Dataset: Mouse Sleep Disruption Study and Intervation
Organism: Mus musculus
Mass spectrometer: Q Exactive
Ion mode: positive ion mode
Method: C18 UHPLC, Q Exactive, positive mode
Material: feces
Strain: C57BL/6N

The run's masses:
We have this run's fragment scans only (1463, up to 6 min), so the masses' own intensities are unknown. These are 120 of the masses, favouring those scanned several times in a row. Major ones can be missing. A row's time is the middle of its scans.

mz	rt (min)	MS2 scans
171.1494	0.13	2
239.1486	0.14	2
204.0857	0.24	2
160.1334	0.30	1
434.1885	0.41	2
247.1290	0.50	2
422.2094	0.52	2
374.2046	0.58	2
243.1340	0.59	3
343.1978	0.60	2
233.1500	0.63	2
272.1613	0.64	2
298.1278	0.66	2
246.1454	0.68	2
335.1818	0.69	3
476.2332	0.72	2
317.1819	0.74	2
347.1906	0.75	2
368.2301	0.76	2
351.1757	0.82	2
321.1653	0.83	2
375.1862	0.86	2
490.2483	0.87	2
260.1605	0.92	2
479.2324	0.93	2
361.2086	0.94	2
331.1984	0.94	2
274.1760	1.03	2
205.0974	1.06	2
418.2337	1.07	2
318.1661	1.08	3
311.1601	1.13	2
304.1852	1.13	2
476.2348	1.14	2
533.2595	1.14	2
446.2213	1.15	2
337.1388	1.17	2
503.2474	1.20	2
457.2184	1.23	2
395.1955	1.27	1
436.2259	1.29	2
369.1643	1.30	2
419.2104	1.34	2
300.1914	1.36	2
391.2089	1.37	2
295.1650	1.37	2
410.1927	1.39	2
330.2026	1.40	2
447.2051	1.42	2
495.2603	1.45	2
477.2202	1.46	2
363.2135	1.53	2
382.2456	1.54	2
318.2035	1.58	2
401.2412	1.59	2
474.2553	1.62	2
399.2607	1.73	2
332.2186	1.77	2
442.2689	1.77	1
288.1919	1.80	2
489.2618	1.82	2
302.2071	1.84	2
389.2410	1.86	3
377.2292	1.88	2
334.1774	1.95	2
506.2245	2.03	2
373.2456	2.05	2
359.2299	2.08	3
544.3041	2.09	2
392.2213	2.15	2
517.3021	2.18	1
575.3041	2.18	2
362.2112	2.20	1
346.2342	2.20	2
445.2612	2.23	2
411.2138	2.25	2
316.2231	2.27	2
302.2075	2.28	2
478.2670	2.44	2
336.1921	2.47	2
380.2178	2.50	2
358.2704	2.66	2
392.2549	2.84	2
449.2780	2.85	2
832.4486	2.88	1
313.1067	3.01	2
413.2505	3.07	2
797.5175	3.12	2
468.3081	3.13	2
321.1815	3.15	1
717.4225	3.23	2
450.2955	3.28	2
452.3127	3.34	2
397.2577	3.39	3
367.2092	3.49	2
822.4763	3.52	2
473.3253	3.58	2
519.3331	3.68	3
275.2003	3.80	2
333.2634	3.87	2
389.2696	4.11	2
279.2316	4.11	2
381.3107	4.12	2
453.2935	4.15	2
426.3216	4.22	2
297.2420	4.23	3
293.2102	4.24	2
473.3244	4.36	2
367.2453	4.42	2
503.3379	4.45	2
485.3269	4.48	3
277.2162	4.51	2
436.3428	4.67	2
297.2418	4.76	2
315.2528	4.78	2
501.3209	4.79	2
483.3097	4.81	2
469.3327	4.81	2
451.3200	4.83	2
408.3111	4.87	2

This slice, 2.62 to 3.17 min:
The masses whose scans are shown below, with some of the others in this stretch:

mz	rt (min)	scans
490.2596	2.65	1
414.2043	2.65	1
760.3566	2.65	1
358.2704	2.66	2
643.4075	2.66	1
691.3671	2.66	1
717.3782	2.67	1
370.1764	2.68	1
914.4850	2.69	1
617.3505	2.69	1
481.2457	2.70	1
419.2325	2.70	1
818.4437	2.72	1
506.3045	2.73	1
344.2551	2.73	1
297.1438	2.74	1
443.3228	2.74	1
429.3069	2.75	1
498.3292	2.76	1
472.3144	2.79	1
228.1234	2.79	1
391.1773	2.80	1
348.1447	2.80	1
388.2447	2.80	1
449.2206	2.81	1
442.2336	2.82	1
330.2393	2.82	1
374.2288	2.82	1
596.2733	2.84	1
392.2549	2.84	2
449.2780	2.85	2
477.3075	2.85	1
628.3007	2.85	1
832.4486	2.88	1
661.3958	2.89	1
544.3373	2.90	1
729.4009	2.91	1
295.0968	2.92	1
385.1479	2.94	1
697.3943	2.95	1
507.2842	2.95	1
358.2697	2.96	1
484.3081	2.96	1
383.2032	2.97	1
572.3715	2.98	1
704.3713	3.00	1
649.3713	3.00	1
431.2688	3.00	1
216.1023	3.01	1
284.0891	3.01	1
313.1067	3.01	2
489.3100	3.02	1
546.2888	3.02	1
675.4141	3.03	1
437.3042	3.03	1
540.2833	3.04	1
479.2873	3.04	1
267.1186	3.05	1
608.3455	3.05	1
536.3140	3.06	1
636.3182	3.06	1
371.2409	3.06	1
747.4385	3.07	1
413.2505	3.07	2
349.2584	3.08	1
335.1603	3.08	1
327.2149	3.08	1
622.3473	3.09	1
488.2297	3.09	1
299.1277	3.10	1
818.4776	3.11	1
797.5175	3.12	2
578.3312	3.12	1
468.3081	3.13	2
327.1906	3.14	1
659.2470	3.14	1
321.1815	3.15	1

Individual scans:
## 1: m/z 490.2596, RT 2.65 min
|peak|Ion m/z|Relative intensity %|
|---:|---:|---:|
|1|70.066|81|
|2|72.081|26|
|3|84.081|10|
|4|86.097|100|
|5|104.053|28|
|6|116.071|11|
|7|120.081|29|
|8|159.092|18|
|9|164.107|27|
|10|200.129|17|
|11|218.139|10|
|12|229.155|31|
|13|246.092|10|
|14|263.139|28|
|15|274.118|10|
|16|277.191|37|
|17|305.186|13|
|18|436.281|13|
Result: Small ions: 159.092 C10H11N2+, 116.071 C5H10NO2+, 86.097 C5H12N+, 84.081 C5H10N+, 72.081 C4H10N+, 70.066 C4H8N+. Possible markers: 159.092 (tryptophan immonium), 86.097 (leucine or isoleucine immonium), 70.066 (proline immonium). No confident formula. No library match.

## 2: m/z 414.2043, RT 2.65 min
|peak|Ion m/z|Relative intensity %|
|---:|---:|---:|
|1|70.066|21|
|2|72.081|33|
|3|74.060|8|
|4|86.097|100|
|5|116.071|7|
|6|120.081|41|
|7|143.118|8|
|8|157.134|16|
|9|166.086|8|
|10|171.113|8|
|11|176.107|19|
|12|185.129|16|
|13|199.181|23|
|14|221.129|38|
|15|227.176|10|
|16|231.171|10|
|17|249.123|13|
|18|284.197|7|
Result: [M+H]+ of C22H27N3O5; a weak lead is Phe-Thr-Phe, CC(O)C(NC(=O)C(N)Cc1ccccc1)C(=O)NC(Cc1ccccc1)C(=O)O or something close to it. Confidence 0.52. Likely class: Polypeptides.
Fragment ions:
  m/z 70.066 C4H8N+
  m/z 72.081 C4H10N+
  m/z 74.060 C3H8NO+
  m/z 86.097 C5H12N+
  m/z 116.071 C5H10NO2+
  m/z 143.118 C7H15N2O+
  m/z 157.134 C8H17N2O+
  m/z 166.086 C9H12NO2+
  m/z 171.113 C8H15N2O2+
  m/z 176.107 C11H14NO+
  m/z 185.129 C9H17N2O2+
  m/z 221.129 C12H17N2O2+ loss of C10H11NO3
  m/z 227.176 C12H23N2O2+ loss of C10H5NO3
  m/z 249.123 C13H17N2O3+ loss of C9H11NO2
Chance of each structure for C22H27N3O5 [M+H]+:
  Phe-Thr-Phe, CC(O)C(NC(=O)C(N)Cc1ccccc1)C(=O)NC(Cc1ccccc1)C(=O)O 0.11
  Thr-Phe-Phe, CC(O)C(N)C(=O)NC(Cc1ccccc1)C(=O)NC(Cc1ccccc1)C(=O)O 0.03
  not listed 0.86

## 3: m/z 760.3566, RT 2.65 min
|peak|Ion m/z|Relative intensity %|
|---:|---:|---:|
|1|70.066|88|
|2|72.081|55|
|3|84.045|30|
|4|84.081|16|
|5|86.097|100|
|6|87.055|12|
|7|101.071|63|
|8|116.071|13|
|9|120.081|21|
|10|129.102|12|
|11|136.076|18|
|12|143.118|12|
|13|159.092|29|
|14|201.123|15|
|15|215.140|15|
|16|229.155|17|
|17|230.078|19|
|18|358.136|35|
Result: Small ions: 159.092 C10H11N2+, 136.076 C8H10NO+, 116.071 C5H10NO2+, 101.071 C4H9N2O+, 87.055 C3H7N2O+, 86.097 C5H12N+, 84.081 C5H10N+, 84.045 C4H6NO+, 72.081 C4H10N+, 70.066 C4H8N+. Possible markers: 159.092 (tryptophan immonium), 136.076 (tyrosine immonium), 86.097 (leucine or isoleucine immonium). No confident formula. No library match.

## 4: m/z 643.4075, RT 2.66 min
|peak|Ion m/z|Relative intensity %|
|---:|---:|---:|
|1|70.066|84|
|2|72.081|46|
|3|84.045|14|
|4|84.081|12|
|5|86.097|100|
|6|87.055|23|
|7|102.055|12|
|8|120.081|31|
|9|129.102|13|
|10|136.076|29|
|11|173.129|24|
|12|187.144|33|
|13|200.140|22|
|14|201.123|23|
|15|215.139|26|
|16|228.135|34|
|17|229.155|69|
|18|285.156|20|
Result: Likely formula C30H54N6O9 ([M+H]+, ion C30H55N6O9+). Confidence 0.79.
Fragment ions:
  m/z 70.066 C4H8N+
  m/z 72.081 C4H10N+
  m/z 84.045 C4H6NO+
  m/z 84.081 C5H10N+
  m/z 86.097 C5H12N+
  m/z 87.055 C3H7N2O+
  m/z 102.055 C4H8NO2+
  m/z 136.076 C8H10NO+
  m/z 173.129 C8H17N2O2+
  m/z 187.144 C9H19N2O2+
  m/z 200.140 C9H18N3O2+
  m/z 201.123 C9H17N2O3+
  m/z 215.139 C10H19N2O3+
  m/z 228.135 C10H18N3O3+
  m/z 229.155 C11H21N2O3+

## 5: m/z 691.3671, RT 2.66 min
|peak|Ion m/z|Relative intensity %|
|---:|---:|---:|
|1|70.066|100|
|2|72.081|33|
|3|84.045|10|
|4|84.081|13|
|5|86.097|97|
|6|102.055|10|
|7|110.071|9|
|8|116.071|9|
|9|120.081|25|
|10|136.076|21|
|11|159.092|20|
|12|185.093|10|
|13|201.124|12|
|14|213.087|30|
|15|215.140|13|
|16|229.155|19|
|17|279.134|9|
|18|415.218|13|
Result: Small ions: 159.092 C10H11N2+, 116.071 C5H10NO2+, 102.055 C4H8NO2+, 86.097 C5H12N+, 84.081 C5H10N+, 84.045 C4H6NO+, 72.081 C4H10N+, 70.066 C4H8N+. Possible markers: 159.092 (tryptophan immonium), 86.097 (leucine or isoleucine immonium), 70.066 (proline immonium). No confident formula. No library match.

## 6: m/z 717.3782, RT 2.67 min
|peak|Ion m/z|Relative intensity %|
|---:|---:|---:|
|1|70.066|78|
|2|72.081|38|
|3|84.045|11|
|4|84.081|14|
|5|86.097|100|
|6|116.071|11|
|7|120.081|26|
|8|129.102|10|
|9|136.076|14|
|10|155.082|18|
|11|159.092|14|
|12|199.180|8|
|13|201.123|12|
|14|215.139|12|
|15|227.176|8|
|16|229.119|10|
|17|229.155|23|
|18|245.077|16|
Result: Small ions: 159.092 C10H11N2+, 155.082 C7H11N2O2+, 116.071 C5H10NO2+, 86.097 C5H12N+, 84.081 C5H10N+, 84.045 C4H6NO+, 72.081 C4H10N+, 70.066 C4H8N+. Possible markers: 86.097 (leucine or isoleucine immonium), 70.066 (proline immonium). No confident formula. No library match.

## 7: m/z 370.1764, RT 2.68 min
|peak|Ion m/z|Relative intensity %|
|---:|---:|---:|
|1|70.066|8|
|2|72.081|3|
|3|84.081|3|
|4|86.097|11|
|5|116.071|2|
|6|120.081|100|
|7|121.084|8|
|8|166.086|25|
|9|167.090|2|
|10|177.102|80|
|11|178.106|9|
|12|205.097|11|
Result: [M+H]+ of C20H23N3O4; a weak lead is Gly-Phe-Phe, NCC(=O)NC(Cc1ccccc1)C(=O)NC(Cc1ccccc1)C(=O)O or something close to it. Confidence 0.66. Likely class: Carboxylic acids and derivatives.
Fragment ions:
  m/z 70.066 C4H8N+
  m/z 86.097 C5H12N+
  m/z 166.086 C9H12NO2+
  m/z 177.102 C10H13N2O+ loss of C10H11NO3
  m/z 205.097 C11H13N2O2+ loss of C9H11NO2

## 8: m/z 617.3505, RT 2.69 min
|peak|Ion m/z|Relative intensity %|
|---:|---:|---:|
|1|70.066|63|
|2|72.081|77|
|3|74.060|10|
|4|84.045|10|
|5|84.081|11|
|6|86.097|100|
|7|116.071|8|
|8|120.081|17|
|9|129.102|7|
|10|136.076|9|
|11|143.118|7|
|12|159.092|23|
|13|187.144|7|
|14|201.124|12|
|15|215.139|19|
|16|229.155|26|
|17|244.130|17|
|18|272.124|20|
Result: Tentative composition C27H49N6O10+. Confidence 0.59.
Fragment ions:
  m/z 70.066 C4H8N+
  m/z 72.081 C4H10N+
  m/z 74.060 C3H8NO+
  m/z 84.045 C4H6NO+
  m/z 84.081 C5H10N+
  m/z 86.097 C5H12N+
  m/z 116.071 C5H10NO2+
  m/z 136.076 C8H10NO+
  m/z 143.118 C7H15N2O+
  m/z 159.092 C10H11N2+
  m/z 187.144 C9H19N2O2+
  m/z 201.124 C9H17N2O3+
  m/z 215.139 C10H19N2O3+
  m/z 229.155 C11H21N2O3+
  m/z 244.130 C10H18N3O4+
  m/z 272.124 C11H18N3O5+

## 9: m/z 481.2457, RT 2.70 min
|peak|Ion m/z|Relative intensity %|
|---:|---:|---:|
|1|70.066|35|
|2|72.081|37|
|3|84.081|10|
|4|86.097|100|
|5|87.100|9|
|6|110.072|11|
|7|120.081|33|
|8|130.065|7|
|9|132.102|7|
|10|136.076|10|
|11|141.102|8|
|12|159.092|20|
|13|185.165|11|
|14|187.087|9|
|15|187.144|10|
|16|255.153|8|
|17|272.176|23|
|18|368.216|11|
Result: [M+H]+ of C26H32N4O5; a weak lead is CCC(C)C(NC(=O)C(N)Cc1c[nH]c2ccccc12)C(=O)NC(Cc1ccc(O)cc1)C(=O)O or something close to it. Confidence 0.52.
Fragment ions:
  m/z 70.066 C4H8N+
  m/z 72.081 C4H10N+
  m/z 84.081 C5H10N+
  m/z 86.097 C5H12N+
  m/z 110.072 C5H8N3+
  m/z 130.065 C9H8N+
  m/z 132.102 C6H14NO2+
  m/z 136.076 C8H10NO+
  m/z 141.102 C7H13N2O+
  m/z 159.092 C10H11N2+
  m/z 185.165 C10H21N2O+
  m/z 187.087 C11H11N2O+
  m/z 187.144 C9H19N2O2+
  m/z 272.176 C16H22N3O+
Chance of each structure for C26H32N4O5 [M+H]+:
  CCC(C)C(NC(=O)C(N)Cc1c[nH]c2ccccc12)C(=O)NC(Cc1ccc(O)cc1)C(=O)O 0.09
  CC(C)CC(N)C(=O)NC(Cc1c[nH]c2ccccc12)C(=O)NC(Cc1ccc(O)cc1)C(=O)O 0.04
  not listed 0.87

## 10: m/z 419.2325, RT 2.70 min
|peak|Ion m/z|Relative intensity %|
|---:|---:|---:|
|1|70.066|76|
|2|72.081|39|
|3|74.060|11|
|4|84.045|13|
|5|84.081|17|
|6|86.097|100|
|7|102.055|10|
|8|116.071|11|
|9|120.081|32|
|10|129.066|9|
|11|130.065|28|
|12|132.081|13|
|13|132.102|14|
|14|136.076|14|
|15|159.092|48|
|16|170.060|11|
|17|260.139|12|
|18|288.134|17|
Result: Small ions: 159.092 C10H11N2+, 136.076 C8H10NO+, 132.102 C6H14NO2+, 132.081 C9H10N+, 130.065 C9H8N+, 129.066 C5H9N2O2+, 116.071 C5H10NO2+, 102.055 C4H8NO2+, 86.097 C5H12N+, 84.081 C5H10N+, 84.045 C4H6NO+, 74.060 C3H8NO+, 72.081 C4H10N+, 70.066 C4H8N+. Possible markers: 159.092 (tryptophan immonium), 130.065 (indole methylene), 86.097 (leucine or isoleucine immonium). Ranked ion formulas (unconfirmed): C26H31N2O3+ 0.42; C18H35N4O5S+ 0.09. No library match.

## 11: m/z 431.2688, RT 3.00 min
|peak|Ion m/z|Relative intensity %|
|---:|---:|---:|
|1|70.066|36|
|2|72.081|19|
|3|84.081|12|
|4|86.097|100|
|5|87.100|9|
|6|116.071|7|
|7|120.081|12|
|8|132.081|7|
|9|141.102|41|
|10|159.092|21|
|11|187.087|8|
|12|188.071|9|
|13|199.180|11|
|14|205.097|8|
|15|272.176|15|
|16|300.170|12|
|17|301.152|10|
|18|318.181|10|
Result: Small ions: 159.092 C10H11N2+, 132.081 C9H10N+, 116.071 C5H10NO2+, 86.097 C5H12N+, 84.081 C5H10N+, 72.081 C4H10N+, 70.066 C4H8N+. Possible markers: 159.092 (tryptophan immonium), 86.097 (leucine or isoleucine immonium), 70.066 (proline immonium). Ranked ion formulas (unconfirmed): C28H35N2O2+ 0.41. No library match.

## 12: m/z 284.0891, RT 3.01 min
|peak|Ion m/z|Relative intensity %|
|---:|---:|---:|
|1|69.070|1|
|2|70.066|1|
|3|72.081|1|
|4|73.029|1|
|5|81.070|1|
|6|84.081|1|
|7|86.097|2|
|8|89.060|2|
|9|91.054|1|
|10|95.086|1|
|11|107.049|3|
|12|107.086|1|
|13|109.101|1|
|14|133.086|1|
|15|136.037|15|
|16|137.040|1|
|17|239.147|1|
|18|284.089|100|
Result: Tentative composition C14H15NNaO4+. Confidence 0.56.
Fragment ions:
  m/z 69.070 C5H9+
  m/z 70.066 C4H8N+
  m/z 72.081 C4H10N+
  m/z 73.029 C3H5O2+
  m/z 81.070 C6H9+
  m/z 84.081 C5H10N+
  m/z 91.054 C7H7+ loss of C7H8NNaO4
  m/z 95.086 C7H11+ loss of C7H4NNaO4
  m/z 107.049 C7H7O+ loss of C7H8NNaO3
  m/z 107.086 C8H11+ loss of C6H4NNaO4
  m/z 109.101 C8H13+ loss of C6H2NNaO4
  m/z 136.037 C5H7NNaO2+ loss of C9H8O2
  m/z 284.089 precursor
Chance of each structure for C14H15NO4 [M+Na]+:
  O=C(CCc1ccc(O)cc1)N1CCC2OC2C1=O (in silico) 0.12
  not listed 0.88

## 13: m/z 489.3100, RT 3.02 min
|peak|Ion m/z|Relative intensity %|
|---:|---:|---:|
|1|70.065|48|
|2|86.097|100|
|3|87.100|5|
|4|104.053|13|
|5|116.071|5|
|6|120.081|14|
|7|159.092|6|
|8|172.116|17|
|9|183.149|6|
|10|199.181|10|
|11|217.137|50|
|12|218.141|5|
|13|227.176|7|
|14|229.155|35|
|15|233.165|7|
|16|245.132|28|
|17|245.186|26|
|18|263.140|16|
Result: Likely formula C26H40N4O5 ([M+H]+, ion C26H41N4O5+). This scan alone may not settle the call. Confidence 0.76.
Fragment ions:
  m/z 70.065 C4H8N+
  m/z 86.097 C5H12N+
  m/z 116.071 C5H10NO2+
  m/z 159.092 C10H11N2+
  m/z 183.149 C10H19N2O+
  m/z 199.181 C11H23N2O+
  m/z 227.176 C12H23N2O2+
  m/z 229.155 C11H21N2O3+
  m/z 233.165 C14H21N2O+
  m/z 245.132 C19H17+
  m/z 245.186 C12H25N2O3+
  m/z 263.140 C14H19N2O3+

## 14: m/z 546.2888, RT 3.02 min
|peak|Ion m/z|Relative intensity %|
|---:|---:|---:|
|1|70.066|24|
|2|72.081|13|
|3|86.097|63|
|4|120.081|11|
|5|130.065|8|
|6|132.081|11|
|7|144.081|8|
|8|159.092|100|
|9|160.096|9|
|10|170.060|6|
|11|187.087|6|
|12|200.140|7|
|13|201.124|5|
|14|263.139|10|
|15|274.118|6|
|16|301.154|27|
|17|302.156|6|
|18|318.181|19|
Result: Likely formula C27H39N5O7 ([M+H]+, ion C27H40N5O7+). This scan alone may not settle the call. Confidence 0.76.
Fragment ions:
  m/z 70.066 C4H8N+
  m/z 72.081 C4H10N+
  m/z 86.097 C5H12N+
  m/z 130.065 C9H8N+
  m/z 132.081 C9H10N+
  m/z 144.081 C10H10N+
  m/z 159.092 C10H11N2+
  m/z 170.060 C11H8NO+
  m/z 187.087 C11H11N2O+
  m/z 200.140 C9H18N3O2+
  m/z 201.124 C9H17N2O3+
  m/z 263.139 C14H19N2O3+
  m/z 274.118 C14H16N3O3+
  m/z 301.154 C17H21N2O3+
  m/z 318.181 C17H24N3O3+

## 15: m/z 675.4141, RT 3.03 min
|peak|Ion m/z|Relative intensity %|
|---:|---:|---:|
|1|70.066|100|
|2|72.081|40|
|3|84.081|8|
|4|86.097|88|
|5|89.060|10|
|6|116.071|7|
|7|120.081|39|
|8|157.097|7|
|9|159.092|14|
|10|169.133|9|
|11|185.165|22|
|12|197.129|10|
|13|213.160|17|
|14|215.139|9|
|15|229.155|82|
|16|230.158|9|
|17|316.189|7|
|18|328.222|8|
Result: Small ions: 159.092 C10H11N2+, 116.071 C5H10NO2+, 89.060 C4H9O2+, 86.097 C5H12N+, 84.081 C5H10N+, 72.081 C4H10N+, 70.066 C4H8N+. Possible markers: 86.097 (leucine or isoleucine immonium), 70.066 (proline immonium). No confident formula. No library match.

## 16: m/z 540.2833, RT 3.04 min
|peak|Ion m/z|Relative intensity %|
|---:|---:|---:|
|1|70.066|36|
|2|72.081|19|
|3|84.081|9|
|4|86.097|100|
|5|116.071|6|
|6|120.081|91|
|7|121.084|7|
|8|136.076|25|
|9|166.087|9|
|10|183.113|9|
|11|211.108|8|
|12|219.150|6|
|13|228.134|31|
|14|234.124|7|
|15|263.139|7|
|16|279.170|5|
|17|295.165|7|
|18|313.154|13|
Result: Small ions: 116.071 C5H10NO2+, 86.097 C5H12N+, 84.081 C5H10N+, 72.081 C4H10N+, 70.066 C4H8N+. Possible markers: 86.097 (leucine or isoleucine immonium), 70.066 (proline immonium). No confident formula. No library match.

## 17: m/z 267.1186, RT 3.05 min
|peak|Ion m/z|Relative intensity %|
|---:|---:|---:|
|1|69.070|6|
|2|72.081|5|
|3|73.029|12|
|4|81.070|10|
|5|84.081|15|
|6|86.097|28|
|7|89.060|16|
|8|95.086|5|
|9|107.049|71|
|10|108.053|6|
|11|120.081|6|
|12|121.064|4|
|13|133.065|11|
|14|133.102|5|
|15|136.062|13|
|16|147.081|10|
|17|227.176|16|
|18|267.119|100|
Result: Small ions: 133.102 C10H13+, 89.060 C4H9O2+, 81.070 C6H9+, 73.029 C3H5O2+, 72.081 C4H10N+. Possible markers: 89.060 (polyethylene glycol unit). Ranked ion formulas (unconfirmed): C9H19N2O7+ 0.20. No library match.

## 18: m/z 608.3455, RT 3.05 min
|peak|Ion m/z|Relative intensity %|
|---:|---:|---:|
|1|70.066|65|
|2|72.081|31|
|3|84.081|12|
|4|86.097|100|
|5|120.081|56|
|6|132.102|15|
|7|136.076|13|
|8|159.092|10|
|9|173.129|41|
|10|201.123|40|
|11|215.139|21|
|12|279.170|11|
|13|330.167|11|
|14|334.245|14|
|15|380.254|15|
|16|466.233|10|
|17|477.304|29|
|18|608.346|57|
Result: Small ions: 159.092 C10H11N2+, 86.097 C5H12N+, 84.081 C5H10N+, 72.081 C4H10N+, 70.066 C4H8N+. Possible markers: 86.097 (leucine or isoleucine immonium), 70.066 (proline immonium). No confident formula. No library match.

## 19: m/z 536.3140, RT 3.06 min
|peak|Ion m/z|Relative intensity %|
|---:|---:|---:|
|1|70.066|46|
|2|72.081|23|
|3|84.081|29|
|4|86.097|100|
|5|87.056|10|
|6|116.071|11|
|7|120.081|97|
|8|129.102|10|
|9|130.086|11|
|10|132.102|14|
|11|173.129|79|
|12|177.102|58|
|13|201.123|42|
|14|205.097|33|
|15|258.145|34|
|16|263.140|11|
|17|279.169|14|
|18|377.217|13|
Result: Small ions: 132.102 C6H14NO2+, 116.071 C5H10NO2+, 87.056 C3H7N2O+, 86.097 C5H12N+, 84.081 C5H10N+, 72.081 C4H10N+, 70.066 C4H8N+. Possible markers: 86.097 (leucine or isoleucine immonium), 84.081 (lysine or pipecolate immonium), 70.066 (proline immonium). No confident formula. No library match.

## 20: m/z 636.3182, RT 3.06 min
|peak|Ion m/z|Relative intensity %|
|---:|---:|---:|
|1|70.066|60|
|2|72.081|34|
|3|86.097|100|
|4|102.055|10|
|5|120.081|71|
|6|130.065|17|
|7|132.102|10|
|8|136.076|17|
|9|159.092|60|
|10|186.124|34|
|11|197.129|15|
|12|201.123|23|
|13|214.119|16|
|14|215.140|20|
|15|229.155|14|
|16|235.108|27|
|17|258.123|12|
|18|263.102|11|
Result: Small ions: 159.092 C10H11N2+, 136.076 C8H10NO+, 130.065 C9H8N+, 102.055 C4H8NO2+, 86.097 C5H12N+, 72.081 C4H10N+, 70.066 C4H8N+. Possible markers: 159.092 (tryptophan immonium), 136.076 (tyrosine immonium), 130.065 (indole methylene). No confident formula. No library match.

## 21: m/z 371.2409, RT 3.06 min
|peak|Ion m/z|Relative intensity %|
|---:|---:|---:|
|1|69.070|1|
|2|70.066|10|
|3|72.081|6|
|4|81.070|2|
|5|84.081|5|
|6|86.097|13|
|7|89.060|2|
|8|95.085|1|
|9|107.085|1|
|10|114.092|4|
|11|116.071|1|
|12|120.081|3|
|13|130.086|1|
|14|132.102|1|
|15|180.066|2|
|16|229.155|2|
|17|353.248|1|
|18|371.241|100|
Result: Small ions: 116.071 C5H10NO2+, 114.092 C6H12NO+, 107.085 C8H11+, 95.085 C7H11+, 89.060 C4H9O2+, 86.097 C5H12N+, 84.081 C5H10N+, 81.070 C6H9+, 72.081 C4H10N+, 70.066 C4H8N+, 69.070 C5H9+. Possible markers: 89.060 (polyethylene glycol unit), 86.097 (leucine or isoleucine immonium), 84.081 (lysine or pipecolate immonium). No confident formula. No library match.

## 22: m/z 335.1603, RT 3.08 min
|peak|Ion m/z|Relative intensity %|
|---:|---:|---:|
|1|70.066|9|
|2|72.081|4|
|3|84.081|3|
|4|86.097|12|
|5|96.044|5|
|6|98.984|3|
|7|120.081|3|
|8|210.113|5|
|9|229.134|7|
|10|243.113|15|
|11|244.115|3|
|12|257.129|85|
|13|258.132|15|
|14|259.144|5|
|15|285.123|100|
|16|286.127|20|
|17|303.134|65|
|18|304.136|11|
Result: Tentative composition C17H23N2O5+. Confidence 0.67.
Fragment ions:
  m/z 70.066 C4H8N+
  m/z 86.097 C5H12N+
  m/z 96.044 C5H6NO+
  m/z 210.113 C11H16NO3+ loss of C6H7NO2
  m/z 229.134 C14H17N2O+ loss of C3H6O4
  m/z 243.113 C14H15N2O2+ loss of C3H8O3
  m/z 257.129 C15H17N2O2+ loss of C2H6O3
  m/z 259.144 C15H19N2O2+ loss of C2H4O3
  m/z 285.123 C16H17N2O3+
  m/z 303.134 C16H19N2O4+ loss of CH4O

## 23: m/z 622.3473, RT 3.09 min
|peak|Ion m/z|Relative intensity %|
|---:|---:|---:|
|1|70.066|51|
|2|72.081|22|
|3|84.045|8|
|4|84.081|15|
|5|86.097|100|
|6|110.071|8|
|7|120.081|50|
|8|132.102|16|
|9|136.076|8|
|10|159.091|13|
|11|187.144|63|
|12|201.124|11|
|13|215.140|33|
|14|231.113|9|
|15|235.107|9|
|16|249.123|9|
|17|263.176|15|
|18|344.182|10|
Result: Small ions: 159.091 C10H11N2+, 136.076 C8H10NO+, 132.102 C6H14NO2+, 86.097 C5H12N+, 84.081 C5H10N+, 84.045 C4H6NO+, 72.081 C4H10N+, 70.066 C4H8N+. Possible markers: 86.097 (leucine or isoleucine immonium), 70.066 (proline immonium). No confident formula. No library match.

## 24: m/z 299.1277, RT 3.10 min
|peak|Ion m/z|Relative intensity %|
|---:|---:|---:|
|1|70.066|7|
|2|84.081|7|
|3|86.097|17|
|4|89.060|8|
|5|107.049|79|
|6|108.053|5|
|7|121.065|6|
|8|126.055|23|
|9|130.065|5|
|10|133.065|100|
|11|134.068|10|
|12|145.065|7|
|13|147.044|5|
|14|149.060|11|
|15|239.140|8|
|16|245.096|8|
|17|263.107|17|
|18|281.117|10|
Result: Neutral losses: H2O to 281.117, 2 H2O to 263.107. Small ions: 89.060 C4H9O2+, 86.097 C5H12N+, 84.081 C5H10N+, 70.066 C4H8N+. Possible markers: 86.097 (leucine or isoleucine immonium). No confident formula. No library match.

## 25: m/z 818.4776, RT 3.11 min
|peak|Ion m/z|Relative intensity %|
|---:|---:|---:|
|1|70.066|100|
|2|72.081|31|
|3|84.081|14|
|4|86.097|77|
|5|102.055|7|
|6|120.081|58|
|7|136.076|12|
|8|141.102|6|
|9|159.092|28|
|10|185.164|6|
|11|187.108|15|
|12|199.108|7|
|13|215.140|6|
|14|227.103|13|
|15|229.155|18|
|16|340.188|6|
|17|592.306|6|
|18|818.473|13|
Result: Small ions: 159.092 C10H11N2+, 102.055 C4H8NO2+, 86.097 C5H12N+, 84.081 C5H10N+, 72.081 C4H10N+, 70.066 C4H8N+. Possible markers: 159.092 (tryptophan immonium), 86.097 (leucine or isoleucine immonium), 70.066 (proline immonium). No confident formula. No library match.

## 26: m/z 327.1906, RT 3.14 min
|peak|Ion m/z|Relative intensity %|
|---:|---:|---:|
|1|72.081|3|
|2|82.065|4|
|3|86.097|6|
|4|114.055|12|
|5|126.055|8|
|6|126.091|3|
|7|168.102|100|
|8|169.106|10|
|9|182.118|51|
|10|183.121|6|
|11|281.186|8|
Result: Likely formula C16H26N2O5 ([M+H]+, ion C16H27N2O5+). Confidence 0.71.
Fragment ions:
  m/z 86.097 C5H12N+
  m/z 114.055 C5H8NO2+
  m/z 126.055 C6H8NO2+
  m/z 168.102 C9H14NO2+ loss of C7H13NO3
  m/z 182.118 C10H16NO2+ loss of C6H11NO3
  m/z 281.186 C15H25N2O3+ loss of CH2O2

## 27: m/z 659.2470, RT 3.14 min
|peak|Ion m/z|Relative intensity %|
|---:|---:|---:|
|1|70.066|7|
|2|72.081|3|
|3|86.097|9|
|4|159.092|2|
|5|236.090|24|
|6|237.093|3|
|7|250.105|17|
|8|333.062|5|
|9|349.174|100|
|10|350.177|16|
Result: Small ions: 86.097 C5H12N+, 70.066 C4H8N+. No confident formula. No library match.

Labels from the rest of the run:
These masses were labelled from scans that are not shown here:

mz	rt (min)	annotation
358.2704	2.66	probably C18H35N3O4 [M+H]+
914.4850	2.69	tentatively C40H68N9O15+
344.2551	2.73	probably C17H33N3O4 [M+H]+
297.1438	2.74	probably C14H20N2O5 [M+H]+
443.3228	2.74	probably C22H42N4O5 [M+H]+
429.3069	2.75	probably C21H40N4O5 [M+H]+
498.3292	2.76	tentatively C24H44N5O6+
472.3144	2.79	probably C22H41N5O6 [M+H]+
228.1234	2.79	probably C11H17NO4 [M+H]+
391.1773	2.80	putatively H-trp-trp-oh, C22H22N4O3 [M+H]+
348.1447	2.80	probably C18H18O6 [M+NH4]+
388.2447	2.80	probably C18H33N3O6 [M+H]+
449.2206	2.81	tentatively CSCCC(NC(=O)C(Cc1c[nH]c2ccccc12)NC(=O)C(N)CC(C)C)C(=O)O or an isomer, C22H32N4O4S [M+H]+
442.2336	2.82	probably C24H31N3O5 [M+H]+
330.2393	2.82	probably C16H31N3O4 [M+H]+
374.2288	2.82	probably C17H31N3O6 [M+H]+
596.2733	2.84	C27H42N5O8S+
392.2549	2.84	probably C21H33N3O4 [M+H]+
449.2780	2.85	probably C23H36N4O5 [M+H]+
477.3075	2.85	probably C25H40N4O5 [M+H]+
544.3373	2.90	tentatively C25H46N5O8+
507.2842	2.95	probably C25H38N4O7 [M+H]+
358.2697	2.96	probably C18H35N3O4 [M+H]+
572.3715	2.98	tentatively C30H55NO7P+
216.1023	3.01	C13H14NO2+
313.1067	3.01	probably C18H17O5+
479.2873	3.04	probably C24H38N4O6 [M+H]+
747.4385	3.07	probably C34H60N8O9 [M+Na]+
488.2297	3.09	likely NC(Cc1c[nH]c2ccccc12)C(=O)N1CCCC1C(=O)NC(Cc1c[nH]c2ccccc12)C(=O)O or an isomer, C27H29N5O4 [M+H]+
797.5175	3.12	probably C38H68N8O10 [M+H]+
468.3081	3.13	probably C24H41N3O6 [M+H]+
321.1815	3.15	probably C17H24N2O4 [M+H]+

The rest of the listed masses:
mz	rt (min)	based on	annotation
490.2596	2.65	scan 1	no label
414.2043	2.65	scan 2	tentatively Phe-Thr-Phe or an isomer, C22H27N3O5 [M+H]+
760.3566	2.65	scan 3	no label
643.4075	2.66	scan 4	probably C30H54N6O9 [M+H]+
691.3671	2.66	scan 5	no label
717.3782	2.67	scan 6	no label
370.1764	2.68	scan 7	tentatively Gly-Phe-Phe or an isomer, C20H23N3O4 [M+H]+
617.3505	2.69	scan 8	tentatively C27H49N6O10+
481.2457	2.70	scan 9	tentatively CCC(C)C(NC(=O)C(N)Cc1c[nH]c2ccccc12)C(=O)NC(Cc1ccc(O)cc1)C(=O)O or an isomer, C26H32N4O5 [M+H]+
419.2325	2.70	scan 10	no label
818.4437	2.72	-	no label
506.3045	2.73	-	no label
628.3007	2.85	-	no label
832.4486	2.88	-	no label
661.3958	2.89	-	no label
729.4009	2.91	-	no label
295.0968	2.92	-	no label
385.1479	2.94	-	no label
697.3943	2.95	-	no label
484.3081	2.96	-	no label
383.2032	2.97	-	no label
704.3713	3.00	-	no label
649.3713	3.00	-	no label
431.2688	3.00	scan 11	no label
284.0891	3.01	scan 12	tentatively C14H15NNaO4+
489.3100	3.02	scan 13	probably C26H40N4O5 [M+H]+
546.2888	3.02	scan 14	probably C27H39N5O7 [M+H]+
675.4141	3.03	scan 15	no label
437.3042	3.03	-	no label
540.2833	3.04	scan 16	no label
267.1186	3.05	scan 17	no label
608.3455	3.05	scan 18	no label
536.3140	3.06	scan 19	no label
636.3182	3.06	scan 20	no label
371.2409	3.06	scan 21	no label
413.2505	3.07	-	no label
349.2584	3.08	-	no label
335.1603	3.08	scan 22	tentatively C17H23N2O5+
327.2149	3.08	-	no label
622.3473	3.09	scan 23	no label
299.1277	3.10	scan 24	no label
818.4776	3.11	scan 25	no label
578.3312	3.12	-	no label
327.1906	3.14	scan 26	probably C16H26N2O5 [M+H]+
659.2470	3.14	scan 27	no label